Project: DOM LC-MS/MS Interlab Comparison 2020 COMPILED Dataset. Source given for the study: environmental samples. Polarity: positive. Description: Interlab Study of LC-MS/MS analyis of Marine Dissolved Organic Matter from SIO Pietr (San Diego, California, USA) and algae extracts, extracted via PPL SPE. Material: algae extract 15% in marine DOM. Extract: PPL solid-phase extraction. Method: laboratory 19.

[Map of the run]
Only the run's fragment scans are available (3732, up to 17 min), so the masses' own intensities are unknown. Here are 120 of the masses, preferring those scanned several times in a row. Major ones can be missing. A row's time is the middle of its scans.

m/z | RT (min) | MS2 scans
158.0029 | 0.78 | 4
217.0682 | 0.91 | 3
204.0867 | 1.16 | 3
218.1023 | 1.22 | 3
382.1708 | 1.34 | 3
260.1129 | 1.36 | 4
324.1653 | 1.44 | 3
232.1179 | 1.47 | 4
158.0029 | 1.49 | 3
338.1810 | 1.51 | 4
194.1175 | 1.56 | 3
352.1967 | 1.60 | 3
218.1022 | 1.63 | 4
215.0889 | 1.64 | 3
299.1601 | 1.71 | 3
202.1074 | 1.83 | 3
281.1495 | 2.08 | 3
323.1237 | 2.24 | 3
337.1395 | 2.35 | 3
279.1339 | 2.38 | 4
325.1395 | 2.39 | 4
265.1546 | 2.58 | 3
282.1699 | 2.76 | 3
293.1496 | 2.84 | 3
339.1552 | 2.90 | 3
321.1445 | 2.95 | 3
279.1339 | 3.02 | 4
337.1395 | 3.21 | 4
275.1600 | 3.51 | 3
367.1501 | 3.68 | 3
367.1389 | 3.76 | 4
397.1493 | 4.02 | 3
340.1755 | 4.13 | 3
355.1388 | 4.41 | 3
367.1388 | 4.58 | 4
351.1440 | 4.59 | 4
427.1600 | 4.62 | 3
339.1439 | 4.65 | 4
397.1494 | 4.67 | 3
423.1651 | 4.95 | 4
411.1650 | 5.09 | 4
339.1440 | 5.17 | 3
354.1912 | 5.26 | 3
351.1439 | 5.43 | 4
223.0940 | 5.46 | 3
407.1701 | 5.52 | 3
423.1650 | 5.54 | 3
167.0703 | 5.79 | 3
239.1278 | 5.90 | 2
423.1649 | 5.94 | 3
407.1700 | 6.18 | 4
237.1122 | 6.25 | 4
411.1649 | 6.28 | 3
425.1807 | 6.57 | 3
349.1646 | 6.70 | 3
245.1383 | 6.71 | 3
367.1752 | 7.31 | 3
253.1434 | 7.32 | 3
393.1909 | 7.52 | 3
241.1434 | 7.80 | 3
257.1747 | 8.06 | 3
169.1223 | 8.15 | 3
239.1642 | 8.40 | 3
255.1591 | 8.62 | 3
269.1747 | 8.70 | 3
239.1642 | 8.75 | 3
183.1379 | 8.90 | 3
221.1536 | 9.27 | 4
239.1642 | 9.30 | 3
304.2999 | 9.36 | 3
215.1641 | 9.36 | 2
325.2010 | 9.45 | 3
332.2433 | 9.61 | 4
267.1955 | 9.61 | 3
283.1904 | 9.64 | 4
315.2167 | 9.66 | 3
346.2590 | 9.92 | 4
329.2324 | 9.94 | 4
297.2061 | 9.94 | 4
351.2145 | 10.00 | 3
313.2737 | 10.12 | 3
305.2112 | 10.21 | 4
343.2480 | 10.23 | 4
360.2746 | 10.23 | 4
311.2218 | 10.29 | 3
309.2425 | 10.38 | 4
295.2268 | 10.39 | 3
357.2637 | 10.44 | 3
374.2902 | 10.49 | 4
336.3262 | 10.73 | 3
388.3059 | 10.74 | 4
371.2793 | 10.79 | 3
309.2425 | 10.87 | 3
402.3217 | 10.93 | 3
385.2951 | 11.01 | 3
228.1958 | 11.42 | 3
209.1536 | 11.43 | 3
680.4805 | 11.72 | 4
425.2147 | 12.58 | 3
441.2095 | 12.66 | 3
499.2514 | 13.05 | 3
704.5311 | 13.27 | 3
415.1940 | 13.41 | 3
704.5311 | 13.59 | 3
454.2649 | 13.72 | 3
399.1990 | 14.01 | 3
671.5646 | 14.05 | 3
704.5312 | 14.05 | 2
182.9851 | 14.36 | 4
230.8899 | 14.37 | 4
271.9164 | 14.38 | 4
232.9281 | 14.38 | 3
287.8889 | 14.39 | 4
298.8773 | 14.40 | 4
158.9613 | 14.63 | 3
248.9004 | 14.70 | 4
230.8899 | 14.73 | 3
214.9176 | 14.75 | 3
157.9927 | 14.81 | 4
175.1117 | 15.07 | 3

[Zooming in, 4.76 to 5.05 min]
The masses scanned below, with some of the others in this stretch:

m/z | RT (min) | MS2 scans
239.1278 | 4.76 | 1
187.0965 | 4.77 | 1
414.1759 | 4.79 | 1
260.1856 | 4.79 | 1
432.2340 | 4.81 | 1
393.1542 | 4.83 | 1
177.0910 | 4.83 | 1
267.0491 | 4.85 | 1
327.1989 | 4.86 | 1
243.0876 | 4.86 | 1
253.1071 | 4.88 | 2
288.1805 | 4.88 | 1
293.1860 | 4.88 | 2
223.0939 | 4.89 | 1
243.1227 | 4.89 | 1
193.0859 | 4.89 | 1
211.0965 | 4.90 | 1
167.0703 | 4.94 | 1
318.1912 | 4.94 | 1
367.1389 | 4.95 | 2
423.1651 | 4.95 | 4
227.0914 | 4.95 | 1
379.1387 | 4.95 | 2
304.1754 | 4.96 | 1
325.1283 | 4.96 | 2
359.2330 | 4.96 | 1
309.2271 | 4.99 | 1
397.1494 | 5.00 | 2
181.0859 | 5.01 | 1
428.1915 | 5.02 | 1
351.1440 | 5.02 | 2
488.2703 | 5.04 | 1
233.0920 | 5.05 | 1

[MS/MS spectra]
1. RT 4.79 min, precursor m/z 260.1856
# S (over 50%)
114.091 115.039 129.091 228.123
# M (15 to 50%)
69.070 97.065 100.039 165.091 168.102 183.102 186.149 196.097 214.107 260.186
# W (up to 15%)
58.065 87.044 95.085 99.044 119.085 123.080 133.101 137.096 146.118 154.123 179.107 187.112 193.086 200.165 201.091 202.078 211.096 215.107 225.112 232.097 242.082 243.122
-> Tentative composition C13H26NO4+. (p = 0.58).
Peak formulas, by exact mass:
  m/z 260.186 C13H26NO4+ (precursor)
  m/z 200.165 C11H22NO2+ (loss of C2H4O2)
  m/z 186.149 C10H20NO2+ (loss of C3H6O2)
  m/z 183.102 C10H15O3+
  m/z 179.107 C11H15O2+
  m/z 165.091 C10H13O2+
  m/z 154.123 C9H16NO+
  m/z 146.118 C7H16NO2+
  m/z 137.096 C9H13O+
  m/z 133.101 C10H13+
  m/z 129.091 C7H13O2+
  m/z 119.085 C9H11+
  m/z 115.039 C5H7O3+
  m/z 114.091 C6H12NO+
  m/z 100.039 C4H6NO2+
  m/z 99.044 C5H7O2+
  m/z 97.065 C6H9O+
  m/z 95.085 C7H11+
  m/z 87.044 C4H7O2+
  m/z 69.070 C5H9+
  m/z 58.065 C3H8N+

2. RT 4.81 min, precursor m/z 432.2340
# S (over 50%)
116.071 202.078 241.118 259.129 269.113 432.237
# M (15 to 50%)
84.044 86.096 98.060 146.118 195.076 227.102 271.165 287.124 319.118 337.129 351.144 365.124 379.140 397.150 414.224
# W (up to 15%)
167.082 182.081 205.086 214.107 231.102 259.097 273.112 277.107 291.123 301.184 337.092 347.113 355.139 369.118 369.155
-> Losses from the precursor: H2O to 414.224. Formula candidates: C19H34N3O8+ 0.87. If right, neutral C19H33N3O8, [M+H]+. Under C19H34N3O8+: assigned product ions: 414.224 C19H32N3O7+, 291.123 C16H19O5+, 287.124 C12H19N2O6+, 273.112 C16H17O4+, 271.165 C13H23N2O4+, 269.113 C12H17N2O5+, 259.129 C11H19N2O5+, 241.118 C11H17N2O4+, 231.102 C14H15O3+, 227.102 C10H15N2O4+, 214.107 C10H16NO4+, 205.086 C12H13O3+, 195.076 C9H11N2O3+, 182.081 C9H12NO3+, 167.082 C8H11N2O2+, 146.118 C7H16NO2+, 116.071 C5H10NO2+, 98.060 C5H8NO+, 86.096 C5H12N+, 84.044 C4H6NO+. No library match.

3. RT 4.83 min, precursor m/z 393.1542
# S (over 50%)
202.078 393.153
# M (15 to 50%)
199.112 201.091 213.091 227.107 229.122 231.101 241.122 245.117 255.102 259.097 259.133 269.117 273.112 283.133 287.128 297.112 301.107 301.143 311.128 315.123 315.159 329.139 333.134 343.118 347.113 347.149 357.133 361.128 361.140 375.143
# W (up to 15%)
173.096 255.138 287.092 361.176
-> The ion is C20H25O8+. (p = 1.00).
Peak formulas, by exact mass:
  m/z 393.153 C20H25O8+ (precursor)
  m/z 375.143 C20H23O7+ (loss of H2O)
  m/z 361.128 C19H21O7+ (loss of CH4O)
  m/z 357.133 C20H21O6+ (loss of 2 H2O)
  m/z 347.149 C19H23O6+ (loss of CH2O2)
  m/z 347.113 C18H19O7+ (loss of C2H6O)
  m/z 343.118 C19H19O6+
  m/z 333.134 C18H21O6+ (loss of C2H4O2)
  m/z 329.139 C19H21O5+ (loss of CH2O2 + H2O)
  m/z 315.159 C19H23O4+ (loss of CH2O4)
  m/z 315.123 C18H19O5+ (loss of C2H6O3)
  m/z 311.128 C19H19O4+
  m/z 301.143 C18H21O4+ (loss of C2H4O4)
  m/z 301.107 C17H17O5+ (loss of C3H8O3)
  m/z 297.112 C18H17O4+
  m/z 287.128 C17H19O4+
  m/z 287.092 C16H15O5+
  m/z 283.133 C18H19O3+
  m/z 273.112 C16H17O4+
  m/z 269.117 C17H17O3+
  m/z 259.133 C16H19O3+
  m/z 259.097 C15H15O4+
  m/z 255.138 C17H19O2+
  m/z 255.102 C16H15O3+
  m/z 245.117 C15H17O3+
  m/z 241.122 C16H17O2+
  m/z 231.101 C14H15O3+
  m/z 229.122 C15H17O2+
  m/z 227.107 C15H15O2+
  m/z 213.091 C14H13O2+
  m/z 201.091 C13H13O2+
  m/z 199.112 C14H15O+
  m/z 173.096 C12H13O+

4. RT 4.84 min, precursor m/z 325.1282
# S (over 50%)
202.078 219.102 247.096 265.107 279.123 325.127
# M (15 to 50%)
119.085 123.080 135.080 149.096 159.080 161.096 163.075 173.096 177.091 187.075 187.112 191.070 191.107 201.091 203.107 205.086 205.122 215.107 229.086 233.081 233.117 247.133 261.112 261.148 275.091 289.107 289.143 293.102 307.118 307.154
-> C16H21O7+; most likely C16H20O7 as [M+H]+. No structure assigned. (p = 0.86).
Peak formulas, by exact mass:
  m/z 325.127 C16H21O7+ (precursor)
  m/z 307.118 C16H19O6+ (loss of H2O)
  m/z 293.102 C15H17O6+ (loss of CH4O)
  m/z 289.107 C16H17O5+ (loss of 2 H2O)
  m/z 279.123 C15H19O5+ (loss of CH2O2)
  m/z 275.091 C15H15O5+
  m/z 265.107 C14H17O5+ (loss of C2H4O2)
  m/z 261.112 C15H17O4+ (loss of CH2O2 + H2O)
  m/z 247.133 C15H19O3+ (loss of CH2O4)
  m/z 247.096 C14H15O4+ (loss of C2H6O3)
  m/z 233.117 C14H17O3+ (loss of C2H4O4)
  m/z 233.081 C13H13O4+ (loss of C3H8O3)
  m/z 229.086 C14H13O3+
  m/z 219.102 C13H15O3+
  m/z 215.107 C14H15O2+
  m/z 205.122 C13H17O2+
  m/z 205.086 C12H13O3+
  m/z 203.107 C13H15O2+
  m/z 201.091 C13H13O2+
  m/z 191.107 C12H15O2+
  m/z 191.070 C11H11O3+
  m/z 187.112 C13H15O+
  m/z 187.075 C12H11O2+
  m/z 177.091 C11H13O2+
  m/z 173.096 C12H13O+
  m/z 163.075 C10H11O2+
  m/z 161.096 C11H13O+
  m/z 159.080 C11H11O+
  m/z 149.096 C10H13O+
  m/z 135.080 C9H11O+
  m/z 119.085 C9H11+

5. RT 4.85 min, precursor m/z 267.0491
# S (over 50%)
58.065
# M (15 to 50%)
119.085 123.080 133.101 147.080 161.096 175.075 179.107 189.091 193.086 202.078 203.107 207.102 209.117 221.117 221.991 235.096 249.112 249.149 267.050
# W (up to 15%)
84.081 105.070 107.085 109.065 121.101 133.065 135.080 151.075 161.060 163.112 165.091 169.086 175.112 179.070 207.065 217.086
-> Tentatively 5-Bromo-DMT, CN(C)CCc1c[nH]c2ccc(Br)cc12 or a related isomer (C12H15BrN2, [M+H]+). Some main peaks are unassigned, so the spectrum may be mixed.

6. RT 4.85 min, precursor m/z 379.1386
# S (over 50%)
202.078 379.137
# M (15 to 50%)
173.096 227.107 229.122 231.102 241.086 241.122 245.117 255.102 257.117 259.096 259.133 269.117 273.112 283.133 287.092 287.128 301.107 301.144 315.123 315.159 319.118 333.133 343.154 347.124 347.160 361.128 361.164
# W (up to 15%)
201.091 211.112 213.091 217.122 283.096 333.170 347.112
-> The ion is C19H23O8+. (p = 1.00).
Peak formulas, by exact mass:
  m/z 379.137 C19H23O8+ (precursor)
  m/z 361.128 C19H21O7+ (loss of H2O)
  m/z 347.112 C18H19O7+ (loss of CH4O)
  m/z 333.133 C18H21O6+ (loss of CH2O2)
  m/z 319.118 C17H19O6+ (loss of C2H4O2)
  m/z 315.123 C18H19O5+ (loss of CH2O2 + H2O)
  m/z 301.144 C18H21O4+ (loss of CH2O4)
  m/z 301.107 C17H17O5+ (loss of C2H6O3)
  m/z 287.128 C17H19O4+ (loss of C2H4O4)
  m/z 287.092 C16H15O5+ (loss of C3H8O3)
  m/z 283.133 C18H19O3+ (loss of CH4O5)
  m/z 283.096 C17H15O4+
  m/z 273.112 C16H17O4+
  m/z 269.117 C17H17O3+
  m/z 259.133 C16H19O3+
  m/z 259.096 C15H15O4+
  m/z 257.117 C16H17O3+
  m/z 255.102 C16H15O3+
  m/z 245.117 C15H17O3+
  m/z 241.122 C16H17O2+
  m/z 241.086 C15H13O3+
  m/z 231.102 C14H15O3+
  m/z 229.122 C15H17O2+
  m/z 227.107 C15H15O2+
  m/z 217.122 C14H17O2+
  m/z 213.091 C14H13O2+
  m/z 211.112 C15H15O+
  m/z 201.091 C13H13O2+
  m/z 173.096 C12H13O+

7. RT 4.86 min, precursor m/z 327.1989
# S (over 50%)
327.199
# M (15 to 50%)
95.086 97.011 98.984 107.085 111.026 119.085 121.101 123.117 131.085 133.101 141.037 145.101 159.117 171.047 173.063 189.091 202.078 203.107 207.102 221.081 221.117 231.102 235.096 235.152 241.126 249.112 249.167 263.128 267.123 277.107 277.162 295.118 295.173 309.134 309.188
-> The ion is C18H31O3S+. This scan alone may not settle the call. (p = 0.95).
Peak formulas, by exact mass:
  m/z 327.199 C18H31O3S+ (precursor)
  m/z 309.188 C18H29O2S+ (loss of H2O)
  m/z 295.173 C17H27O2S+ (loss of CH4O)
  m/z 277.162 C17H25OS+
  m/z 249.167 C16H25S+ (loss of C2H6O3)
  m/z 241.126 C13H21O2S+ (loss of C5H10O)
  m/z 235.152 C15H23S+ (loss of C3H8O3)
  m/z 221.117 C13H17O3+
  m/z 207.102 C12H15O3+
  m/z 173.063 C8H13O2S+
  m/z 171.047 C8H11O2S+
  m/z 159.117 C12H15+
  m/z 145.101 C11H13+
  m/z 141.037 C7H9OS+
  m/z 133.101 C10H13+
  m/z 131.085 C10H11+
  m/z 123.117 C9H15+
  m/z 119.085 C9H11+
  m/z 111.026 C6H7S+
  m/z 107.085 C8H11+
  m/z 97.011 C5H5S+
  m/z 95.086 C7H11+

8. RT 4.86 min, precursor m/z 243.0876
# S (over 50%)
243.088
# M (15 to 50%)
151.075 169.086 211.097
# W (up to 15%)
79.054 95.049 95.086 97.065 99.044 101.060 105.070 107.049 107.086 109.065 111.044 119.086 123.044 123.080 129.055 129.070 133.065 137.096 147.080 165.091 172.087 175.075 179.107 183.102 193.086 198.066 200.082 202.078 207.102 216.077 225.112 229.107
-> The ion is C12H11N4O2+.

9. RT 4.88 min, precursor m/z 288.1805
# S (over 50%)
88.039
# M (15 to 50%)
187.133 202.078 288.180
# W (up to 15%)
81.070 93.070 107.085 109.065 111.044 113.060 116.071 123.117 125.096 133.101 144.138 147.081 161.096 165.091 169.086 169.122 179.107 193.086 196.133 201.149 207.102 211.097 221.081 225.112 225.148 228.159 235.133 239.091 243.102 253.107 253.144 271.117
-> C14H26NO5+; most likely C14H25NO5 as [M+H]+. No structure assigned. (p = 0.82). Likely class: Carboxylic acids and derivatives.
Peak formulas, by exact mass:
  m/z 288.180 C14H26NO5+ (precursor)
  m/z 228.159 C12H22NO3+ (loss of C2H4O2)
  m/z 225.112 C12H17O4+
  m/z 211.097 C11H15O4+
  m/z 201.149 C11H21O3+ (loss of C3H5NO2)
  m/z 196.133 C11H18NO2+ (loss of C3H8O3)
  m/z 193.086 C11H13O3+
  m/z 187.133 C10H19O3+
  m/z 144.138 C8H18NO+
  m/z 133.101 C10H13+
  m/z 123.117 C9H15+
  m/z 113.060 C6H9O2+
  m/z 109.065 C7H9O+
  m/z 88.039 C3H6NO2+

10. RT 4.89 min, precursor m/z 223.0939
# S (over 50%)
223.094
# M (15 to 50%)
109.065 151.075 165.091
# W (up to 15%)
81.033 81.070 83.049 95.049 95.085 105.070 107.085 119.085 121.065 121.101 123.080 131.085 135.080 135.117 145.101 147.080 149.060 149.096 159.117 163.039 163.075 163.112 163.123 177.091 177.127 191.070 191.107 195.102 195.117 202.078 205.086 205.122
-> C10H16NaO4+; most likely C10H16O4 as [M+Na]+. No structure assigned. (p = 0.77).
Peak formulas, by exact mass:
  m/z 223.094 C10H16NaO4+ (precursor)
  m/z 165.091 C10H13O2+
  m/z 163.075 C10H11O2+
  m/z 151.075 C9H11O2+
  m/z 149.096 C10H13O+
  m/z 149.060 C9H9O2+
  m/z 147.080 C10H11O+
  m/z 135.080 C9H11O+
  m/z 131.085 C10H11+
  m/z 121.065 C8H9O+
  m/z 119.085 C9H11+
  m/z 109.065 C7H9O+
  m/z 107.085 C8H11+
  m/z 105.070 C8H9+
  m/z 95.085 C7H11+
  m/z 95.049 C6H7O+
  m/z 83.049 C5H7O+
  m/z 81.070 C6H9+
  m/z 81.033 C5H5O+

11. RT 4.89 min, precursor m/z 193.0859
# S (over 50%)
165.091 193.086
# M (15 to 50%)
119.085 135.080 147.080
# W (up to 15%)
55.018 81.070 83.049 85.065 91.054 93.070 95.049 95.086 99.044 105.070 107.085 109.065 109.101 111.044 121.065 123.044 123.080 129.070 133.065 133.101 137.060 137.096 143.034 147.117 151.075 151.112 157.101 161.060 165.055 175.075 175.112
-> The ion is C11H13O3+. (p = 1.00).
Peak formulas, by exact mass:
  m/z 193.086 C11H13O3+ (precursor)
  m/z 175.075 C11H11O2+ (loss of H2O)
  m/z 165.091 C10H13O2+ (loss of CO)
  m/z 165.055 C9H9O3+ (loss of C2H4)
  m/z 161.060 C10H9O2+ (loss of CH4O)
  m/z 151.075 C9H11O2+ (loss of C2H2O)
  m/z 147.080 C10H11O+ (loss of CH2O2)
  m/z 137.096 C9H13O+ (loss of C2O2)
  m/z 137.060 C8H9O2+ (loss of C3H4O)
  m/z 135.080 C9H11O+ (loss of C2H2O2)
  m/z 133.065 C9H9O+ (loss of C2H4O2)
  m/z 129.070 C10H9+ (loss of CH2O2 + H2O)
  m/z 123.044 C7H7O2+ (loss of C4H6O)
  m/z 121.065 C8H9O+ (loss of C3H4O2)
  m/z 119.085 C9H11+ (loss of C2H2O3)
  m/z 111.044 C6H7O2+ (loss of C5H6O)
  m/z 109.101 C8H13+ (loss of C3O3)
  m/z 109.065 C7H9O+ (loss of C4H4O2)
  m/z 107.085 C8H11+ (loss of C3H2O3)
  m/z 105.070 C8H9+ (loss of C3H4O3)
  m/z 99.044 C5H7O2+ (loss of C6H6O)
  m/z 95.086 C7H11+ (loss of C4H2O3)
  m/z 95.049 C6H7O+ (loss of C5H6O2)
  m/z 93.070 C7H9+
  m/z 91.054 C7H7+
  m/z 85.065 C5H9O+
  m/z 83.049 C5H7O+
  m/z 81.070 C6H9+
  m/z 55.018 C3H3O+

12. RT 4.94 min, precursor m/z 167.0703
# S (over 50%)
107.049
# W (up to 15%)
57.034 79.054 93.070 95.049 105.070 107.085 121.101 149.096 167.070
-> Tentatively methyl 4-hydroxyphenylacetate, COC(=O)Cc1ccc(O)cc1 or a related isomer (C9H10O3, [M+H]+). (p = 0.58).
Peak formulas, by exact mass:
  m/z 167.070 C9H11O3+ (precursor)
  m/z 107.049 C7H7O+ (loss of C2H4O2)
  m/z 93.070 C7H9+ (loss of C2H2O3)
  m/z 57.034 C3H5O+
Structure candidates for C9H10O3 [M+H]+, most likely first:
  methyl 4-hydroxyphenylacetate, COC(=O)Cc1ccc(O)cc1 0.12
  3-(4-hydroxyphenyl)propionic acid, O=C(O)CCc1ccc(O)cc1 0.05
  other 0.83

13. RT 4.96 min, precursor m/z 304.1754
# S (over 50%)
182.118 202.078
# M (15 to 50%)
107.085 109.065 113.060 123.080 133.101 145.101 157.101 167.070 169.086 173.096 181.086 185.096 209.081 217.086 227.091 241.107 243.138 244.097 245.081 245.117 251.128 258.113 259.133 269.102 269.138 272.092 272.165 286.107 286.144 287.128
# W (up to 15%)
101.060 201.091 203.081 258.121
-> C14H26NO6+; most likely C14H25NO6 as [M+H]+. No structure assigned. This scan alone may not settle the call. (p = 0.92).
Peak formulas, by exact mass:
  m/z 269.138 C14H21O5+ (loss of H2O + NH3)
  m/z 251.128 C14H19O4+ (loss of 2 H2O + NH3)
  m/z 241.107 C12H17O5+
  m/z 227.091 C11H15O5+
  m/z 209.081 C11H13O4+
  m/z 201.091 C13H13O2+
  m/z 185.096 C13H13O+
  m/z 182.118 C10H16NO2+
  m/z 173.096 C12H13O+
  m/z 169.086 C9H13O3+
  m/z 167.070 C9H11O3+
  m/z 157.101 C12H13+
  m/z 145.101 C11H13+
  m/z 133.101 C10H13+
  m/z 113.060 C6H9O2+
  m/z 109.065 C7H9O+
  m/z 107.085 C8H11+
  m/z 101.060 C5H9O2+

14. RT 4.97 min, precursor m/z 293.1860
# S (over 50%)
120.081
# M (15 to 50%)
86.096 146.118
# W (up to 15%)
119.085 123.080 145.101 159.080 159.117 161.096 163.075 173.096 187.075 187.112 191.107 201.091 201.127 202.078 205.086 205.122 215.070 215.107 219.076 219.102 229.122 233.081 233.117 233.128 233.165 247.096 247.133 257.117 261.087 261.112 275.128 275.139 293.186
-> Tentatively COC(=O)C(CC(C)C)NC(=O)C(N)Cc1ccccc1 or a related isomer (C16H24N2O3, [M+H]+). (p = 0.51). Likely class: Carboxylic acids and derivatives.
Peak formulas, by exact mass:
  m/z 293.186 C16H25N2O3+ (precursor)
  m/z 247.133 C15H19O3+ (loss of CH6N2)
  m/z 233.117 C14H17O3+ (loss of C2H8N2)
  m/z 229.122 C15H17O2+
  m/z 219.102 C13H15O3+ (loss of C3H10N2)
  m/z 215.107 C14H15O2+
  m/z 205.122 C13H17O2+ (loss of C3H8N2O)
  m/z 205.086 C12H13O3+ (loss of C4H12N2)
  m/z 187.112 C13H15O+
  m/z 173.096 C12H13O+
  m/z 159.080 C11H11O+
  m/z 146.118 C7H16NO2+
  m/z 120.081 C8H10N+
  m/z 86.096 C5H12N+
Structure candidates for C16H24N2O3 [M+H]+, most likely first:
  COC(=O)C(CC(C)C)NC(=O)C(N)Cc1ccccc1 0.30
  other 0.70

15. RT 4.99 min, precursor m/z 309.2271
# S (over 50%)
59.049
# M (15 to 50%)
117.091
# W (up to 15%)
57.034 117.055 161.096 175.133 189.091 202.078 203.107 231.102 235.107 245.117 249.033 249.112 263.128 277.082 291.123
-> C15H33O6+; most likely C15H32O6 as [M+H]+. No structure assigned. (p = 0.91). Likely class: Organooxygen compounds.
Peak formulas, by exact mass:
  m/z 117.091 C6H13O2+
  m/z 59.049 C3H7O+
  m/z 57.034 C3H5O+
Structure candidates for C15H32O6 [M+H]+, most likely first:
  PPG (5), CC(O)COC(C)COC(C)COC(C)COC(C)CO 0.24
  other 0.76

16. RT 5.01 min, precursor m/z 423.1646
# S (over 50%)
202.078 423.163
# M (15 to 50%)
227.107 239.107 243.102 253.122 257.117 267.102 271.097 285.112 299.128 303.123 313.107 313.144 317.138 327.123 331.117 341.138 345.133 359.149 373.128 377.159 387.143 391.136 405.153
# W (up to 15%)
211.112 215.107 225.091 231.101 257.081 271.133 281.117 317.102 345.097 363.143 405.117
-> C21H27O9+; most likely C21H26O9 as [M+H]+. No structure assigned. (p = 0.89).
Peak formulas, by exact mass:
  m/z 423.163 C21H27O9+ (precursor)
  m/z 387.143 C21H23O7+ (loss of 2 H2O)
  m/z 377.159 C20H25O7+ (loss of CH2O2)
  m/z 373.128 C20H21O7+
  m/z 363.143 C19H23O7+ (loss of C2H4O2)
  m/z 359.149 C20H23O6+ (loss of CH2O2 + H2O)
  m/z 345.133 C19H21O6+ (loss of C2H6O3)
  m/z 345.097 C18H17O7+
  m/z 341.138 C20H21O5+
  m/z 331.117 C18H19O6+ (loss of C3H8O3)
  m/z 327.123 C19H19O5+
  m/z 317.138 C18H21O5+
  m/z 317.102 C17H17O6+
  m/z 313.144 C19H21O4+
  m/z 313.107 C18H17O5+
  m/z 303.123 C17H19O5+
  m/z 299.128 C18H19O4+
  m/z 285.112 C17H17O4+
  m/z 281.117 C18H17O3+
  m/z 271.133 C17H19O3+
  m/z 271.097 C16H15O4+
  m/z 257.117 C16H17O3+
  m/z 257.081 C15H13O4+
  m/z 253.122 C17H17O2+
  m/z 243.102 C15H15O3+
  m/z 239.107 C16H15O2+
  m/z 231.101 C14H15O3+
  m/z 227.107 C15H15O2+
  m/z 225.091 C15H13O2+
  m/z 215.107 C14H15O2+
  m/z 211.112 C15H15O+

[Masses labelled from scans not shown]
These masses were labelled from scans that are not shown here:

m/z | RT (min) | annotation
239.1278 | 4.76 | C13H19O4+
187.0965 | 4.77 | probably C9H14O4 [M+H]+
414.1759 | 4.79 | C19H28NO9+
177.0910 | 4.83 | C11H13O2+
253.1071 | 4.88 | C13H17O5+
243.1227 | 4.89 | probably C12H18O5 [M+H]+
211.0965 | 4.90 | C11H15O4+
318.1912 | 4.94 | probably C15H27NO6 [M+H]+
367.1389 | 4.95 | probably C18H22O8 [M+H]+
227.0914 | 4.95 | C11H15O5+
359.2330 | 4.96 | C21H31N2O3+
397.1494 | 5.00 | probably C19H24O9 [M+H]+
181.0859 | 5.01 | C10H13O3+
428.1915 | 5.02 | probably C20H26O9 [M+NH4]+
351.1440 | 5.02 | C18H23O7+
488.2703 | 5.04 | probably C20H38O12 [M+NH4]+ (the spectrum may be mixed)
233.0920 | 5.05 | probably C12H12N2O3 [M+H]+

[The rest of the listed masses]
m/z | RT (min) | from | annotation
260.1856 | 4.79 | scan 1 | tentatively C13H26NO4+
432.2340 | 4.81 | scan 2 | not assigned
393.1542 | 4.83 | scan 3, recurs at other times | C20H25O8+ (perhaps background, or a peak's tail)
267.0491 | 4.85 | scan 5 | tentatively 5-Bromo-DMT or an isomer, C12H15BrN2 [M+H]+ (the spectrum may be mixed)
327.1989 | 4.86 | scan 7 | probably C18H31O3S+
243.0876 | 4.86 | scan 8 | probably C12H11N4O2+
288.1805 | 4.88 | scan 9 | probably C14H25NO5 [M+H]+
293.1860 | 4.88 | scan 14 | tentatively COC(=O)C(CC(C)C)NC(=O)C(N)Cc1ccccc1 or an isomer, C16H24N2O3 [M+H]+
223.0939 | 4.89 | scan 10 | probably C10H16O4 [M+Na]+
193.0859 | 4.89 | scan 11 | C11H13O3+
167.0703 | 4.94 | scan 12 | tentatively methyl 4-hydroxyphenylacetate or an isomer, C9H10O3 [M+H]+
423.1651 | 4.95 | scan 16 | probably C21H26O9 [M+H]+
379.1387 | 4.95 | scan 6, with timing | probably [M+H-H2O]+ of the molecule that gives 397.1494 (C19H24O9)
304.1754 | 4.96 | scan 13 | probably C14H25NO6 [M+H]+
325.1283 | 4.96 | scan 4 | probably C16H20O7 [M+H]+
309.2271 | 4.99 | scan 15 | probably C15H32O6 [M+H]+

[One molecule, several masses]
- At 5.00 min, 2 masses probably come from one molecule, C19H24O9: 397.1494 [M+H]+ and 379.1387 [M+H-H2O]+.